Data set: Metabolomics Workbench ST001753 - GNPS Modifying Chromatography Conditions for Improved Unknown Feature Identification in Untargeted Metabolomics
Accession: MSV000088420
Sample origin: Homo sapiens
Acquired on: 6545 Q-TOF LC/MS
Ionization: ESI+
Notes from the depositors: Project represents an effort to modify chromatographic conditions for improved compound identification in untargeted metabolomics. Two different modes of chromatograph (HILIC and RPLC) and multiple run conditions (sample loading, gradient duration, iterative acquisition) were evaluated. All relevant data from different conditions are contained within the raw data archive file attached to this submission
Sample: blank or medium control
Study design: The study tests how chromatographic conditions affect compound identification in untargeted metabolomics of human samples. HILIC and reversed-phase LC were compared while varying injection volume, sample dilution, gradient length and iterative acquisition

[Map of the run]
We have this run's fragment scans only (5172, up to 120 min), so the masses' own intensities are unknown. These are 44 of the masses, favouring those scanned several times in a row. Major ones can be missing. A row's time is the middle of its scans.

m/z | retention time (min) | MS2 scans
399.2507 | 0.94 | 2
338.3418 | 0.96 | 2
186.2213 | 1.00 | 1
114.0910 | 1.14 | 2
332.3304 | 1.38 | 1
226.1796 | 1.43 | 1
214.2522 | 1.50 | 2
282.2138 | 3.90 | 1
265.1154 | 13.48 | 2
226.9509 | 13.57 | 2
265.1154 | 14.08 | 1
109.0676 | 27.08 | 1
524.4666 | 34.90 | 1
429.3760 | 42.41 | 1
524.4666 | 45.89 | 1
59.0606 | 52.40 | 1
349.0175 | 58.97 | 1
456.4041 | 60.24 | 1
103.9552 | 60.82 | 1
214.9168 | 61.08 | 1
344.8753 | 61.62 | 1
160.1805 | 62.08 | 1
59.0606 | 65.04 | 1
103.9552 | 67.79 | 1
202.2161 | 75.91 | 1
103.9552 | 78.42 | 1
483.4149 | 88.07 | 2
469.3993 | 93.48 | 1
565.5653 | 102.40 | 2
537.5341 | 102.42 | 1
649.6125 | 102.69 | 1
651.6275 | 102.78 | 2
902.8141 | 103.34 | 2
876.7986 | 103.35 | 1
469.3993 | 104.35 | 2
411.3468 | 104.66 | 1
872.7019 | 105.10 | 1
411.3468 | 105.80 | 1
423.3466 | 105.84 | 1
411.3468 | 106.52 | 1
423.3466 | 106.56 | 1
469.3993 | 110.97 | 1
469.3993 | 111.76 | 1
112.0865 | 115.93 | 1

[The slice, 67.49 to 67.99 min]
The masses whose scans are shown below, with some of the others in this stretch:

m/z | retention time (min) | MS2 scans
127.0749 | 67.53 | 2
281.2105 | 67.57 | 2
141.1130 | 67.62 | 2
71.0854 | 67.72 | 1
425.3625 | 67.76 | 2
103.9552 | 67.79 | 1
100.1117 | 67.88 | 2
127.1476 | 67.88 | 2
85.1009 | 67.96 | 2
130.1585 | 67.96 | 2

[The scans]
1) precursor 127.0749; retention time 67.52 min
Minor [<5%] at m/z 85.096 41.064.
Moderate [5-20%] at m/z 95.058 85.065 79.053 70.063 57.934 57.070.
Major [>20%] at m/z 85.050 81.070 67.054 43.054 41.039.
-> C7H11O2+; most likely C7H10O2 as [M+H]+. No structure assigned. (p = 0.87).
Peak formulas, by exact mass:
  41.039 C3H5+ (C4H6O2 lost)
  43.054 C3H7+ (C4H4O2 lost)
  57.070 C4H9+ (C3H2O2 lost)
  67.054 C5H7+ (C2H4O2 lost)
  79.053 C6H7+ (CH4O2 lost)
  81.070 C6H9+ (CH2O2 lost)
  85.065 C5H9O+ (C2H2O lost)

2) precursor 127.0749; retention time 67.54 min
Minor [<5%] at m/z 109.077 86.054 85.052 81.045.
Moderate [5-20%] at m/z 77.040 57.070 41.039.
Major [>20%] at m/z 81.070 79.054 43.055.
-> C7H11O2+; most likely C7H10O2 as [M+H]+. No structure assigned. (p = 0.90).
Peak formulas, by exact mass:
  41.039 C3H5+ (C4H6O2 lost)
  43.055 C3H7+ (C4H4O2 lost)
  57.070 C4H9+ (C3H2O2 lost)
  79.054 C6H7+ (CH4O2 lost)
  81.070 C6H9+ (CH2O2 lost)

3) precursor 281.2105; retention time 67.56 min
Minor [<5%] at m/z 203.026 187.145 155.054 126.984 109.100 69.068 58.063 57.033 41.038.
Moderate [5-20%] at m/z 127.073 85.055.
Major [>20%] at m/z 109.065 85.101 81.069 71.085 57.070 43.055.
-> The ion is C17H29O3+. (p = 0.99).
Peak formulas, by exact mass:
  43.055 C3H7+
  57.070 C4H9+
  71.085 C5H11+
  81.069 C6H9+
  85.101 C6H13+
  109.065 C7H9O+

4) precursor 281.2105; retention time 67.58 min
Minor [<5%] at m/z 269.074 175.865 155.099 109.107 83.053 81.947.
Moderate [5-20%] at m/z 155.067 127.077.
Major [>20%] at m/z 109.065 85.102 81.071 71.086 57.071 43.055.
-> The ion is C17H29O3+. (p = 0.99).
Peak formulas, by exact mass:
  43.055 C3H7+
  57.071 C4H9+
  71.086 C5H11+
  81.071 C6H9+
  85.102 C6H13+
  109.065 C7H9O+

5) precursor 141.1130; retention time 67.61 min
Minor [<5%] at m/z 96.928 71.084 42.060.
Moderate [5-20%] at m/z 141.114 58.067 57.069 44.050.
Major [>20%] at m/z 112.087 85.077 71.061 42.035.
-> Methenamine, C6H12N4, [M+H]+, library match (level 2). SMILES C1N2CN3CN1CN(C2)C3 No standard was run, so an isomer is possible. Compound class: Organoheterocyclic compounds > Triazinanes.
Peak formulas, by exact mass:
  42.035 C2H4N+ (C4H9N3 lost)
  44.050 C2H6N+ (C4H7N3 lost)
  71.061 C3H7N2+ (C3H6N2 lost)
  85.077 C4H9N2+ (C2H4N2 lost)
  112.087 C5H10N3+ (CH3N lost)
  141.114 precursor

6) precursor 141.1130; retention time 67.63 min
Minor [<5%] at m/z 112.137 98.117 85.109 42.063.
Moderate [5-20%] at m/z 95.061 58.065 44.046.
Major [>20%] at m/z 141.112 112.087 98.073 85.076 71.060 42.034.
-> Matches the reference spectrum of Methenamine. Formula C6H12N4, ion [M+H]+, structure C1N2CN3CN1CN(C2)C3. Regioisomers cannot be ruled out by MS2.
Peak formulas, by exact mass:
  42.034 C2H4N+ (C4H9N3 lost)
  58.065 C3H8N+ (C3H5N3 lost)
  71.060 C3H7N2+ (C3H6N2 lost)
  85.076 C4H9N2+ (C2H4N2 lost)
  112.087 C5H10N3+ (CH3N lost)
  141.112 precursor

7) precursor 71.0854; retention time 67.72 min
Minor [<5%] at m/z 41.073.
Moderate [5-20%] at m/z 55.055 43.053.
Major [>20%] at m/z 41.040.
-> The ion is C5H11+. Possibly formed in the source.

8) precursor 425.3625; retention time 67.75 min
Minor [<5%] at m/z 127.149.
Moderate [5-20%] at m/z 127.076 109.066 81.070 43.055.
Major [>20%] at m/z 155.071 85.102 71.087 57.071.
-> [M+H]+, C26H48O4, CC(C)CCCCCCOC(=O)C1CCCCC1C(=O)OCCCCCCC(C)C, DINCH [level 2] Stereochemistry is not determined.
Peak formulas, by exact mass:
  57.071 C4H9+ (*CC(C)C)
  71.087 C5H11+ (*CCC(C)C)
  81.070 C6H9+
  85.102 C6H13+ (*CCCC(C)C)
  109.066 C7H9O+
  127.076 C7H11O2+
  127.149 C9H19+ (*CCCCCCC(C)C)
  155.071 C8H11O3+

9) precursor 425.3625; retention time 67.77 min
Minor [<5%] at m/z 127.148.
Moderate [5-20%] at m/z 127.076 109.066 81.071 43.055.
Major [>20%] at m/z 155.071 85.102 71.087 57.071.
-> Level 2: DINCH | C26H48O4 | [M+H]+ | CC(C)CCCCCCOC(=O)C1CCCCC1C(=O)OCCCCCCC(C)C A positional isomer or stereoisomer could give the same spectrum.
Peak formulas, by exact mass:
  57.071 C4H9+ (*CC(C)C)
  71.087 C5H11+ (*CCC(C)C)
  81.071 C6H9+
  85.102 C6H13+ (*CCCC(C)C)
  109.066 C7H9O+
  127.076 C7H11O2+
  127.148 C9H19+ (*CCCCCCC(C)C)
  155.071 C8H11O3+

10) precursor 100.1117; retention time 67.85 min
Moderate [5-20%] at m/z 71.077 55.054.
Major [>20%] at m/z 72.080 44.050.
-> The ion is C6H14N+. (p = 0.96).
Possible structures (probability):
  N,N-Diethylethanolamine, CCN(CC)CCO as [M+H-H2O]+ 20%
  N-ethylpyrrolidine, CCN1CCCC1 as [M+H]+ 4%
  something else 76%
Peak formulas, by exact mass:
  44.050 C2H6N+ (C4H8 lost)
  55.054 C4H7+ (C2H7N lost)
  72.080 C4H10N+ (C2H4 lost)

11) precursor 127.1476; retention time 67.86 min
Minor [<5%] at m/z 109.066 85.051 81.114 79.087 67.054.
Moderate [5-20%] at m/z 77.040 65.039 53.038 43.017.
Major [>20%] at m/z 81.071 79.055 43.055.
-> The ion is C9H19+. Much of the strong signal is not assigned to this ion.

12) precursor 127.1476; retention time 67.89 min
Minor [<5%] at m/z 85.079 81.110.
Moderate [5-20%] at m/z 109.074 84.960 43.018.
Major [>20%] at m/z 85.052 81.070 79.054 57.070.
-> Low-mass fragments fit 57.070 C4H9+.

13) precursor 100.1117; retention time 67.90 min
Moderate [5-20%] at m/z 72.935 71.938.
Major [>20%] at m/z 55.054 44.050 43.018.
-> C6H14N+; most likely C6H13N as [M+H]+. No structure assigned. (p = 0.98).
Possible structures for C6H13N [M+H]+ (probability):
  Hexamethyleneimine, C1CCCNCC1 32%
  4-Methylpiperidine, CC1CCNCC1 3%
  something else 65%
Peak formulas, by exact mass:
  44.050 C2H6N+ (C4H8 lost)
  55.054 C4H7+ (C2H7N lost)

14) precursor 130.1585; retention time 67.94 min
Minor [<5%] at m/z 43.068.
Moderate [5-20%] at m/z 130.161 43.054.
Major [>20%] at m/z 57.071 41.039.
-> The ion is C8H20N+. (p = 1.00). Likely class: Organonitrogen compounds.
Peak formulas, by exact mass:
  41.039 C3H5+
  43.054 C3H7+ (C5H13N lost)
  57.071 C4H9+ (C4H11N lost)
  130.161 precursor

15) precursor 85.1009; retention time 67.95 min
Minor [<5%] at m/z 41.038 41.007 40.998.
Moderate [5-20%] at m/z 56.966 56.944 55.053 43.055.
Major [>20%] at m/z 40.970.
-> The ion is C6H13+. Much of the strong signal is not assigned to this ion.

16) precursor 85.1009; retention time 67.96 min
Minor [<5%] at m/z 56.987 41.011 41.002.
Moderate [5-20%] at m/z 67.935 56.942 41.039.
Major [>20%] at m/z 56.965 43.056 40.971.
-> The ion is C6H13+. Much of the strong signal is not assigned to this ion.

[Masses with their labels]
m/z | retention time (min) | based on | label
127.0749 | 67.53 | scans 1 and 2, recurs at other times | probably C7H10O2 [M+H]+ (perhaps background, or a peak's tail)
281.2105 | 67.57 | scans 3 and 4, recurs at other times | C17H29O3+ (perhaps background, or a peak's tail)
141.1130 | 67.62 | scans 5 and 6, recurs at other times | putatively Methenamine, C6H12N4 [M+H]+, usually a lab contaminant (perhaps background, or a peak's tail)
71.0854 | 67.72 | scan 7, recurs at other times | probably C5H11+ (perhaps background, or a peak's tail)
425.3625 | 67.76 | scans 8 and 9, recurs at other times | putatively DINCH, C26H48O4 [M+H]+, usually a lab contaminant (perhaps background, or a peak's tail)
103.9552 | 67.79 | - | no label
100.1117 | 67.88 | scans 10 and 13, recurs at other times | probably C6H13N [M+H]+ (perhaps background, or a peak's tail)
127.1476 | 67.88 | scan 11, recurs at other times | probably C9H19+ (the spectrum may be mixed) (perhaps background, or a peak's tail)
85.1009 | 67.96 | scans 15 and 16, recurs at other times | probably C6H13+ (the spectrum may be mixed) (perhaps background, or a peak's tail)
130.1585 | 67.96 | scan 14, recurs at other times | C8H20N+ (perhaps background, or a peak's tail)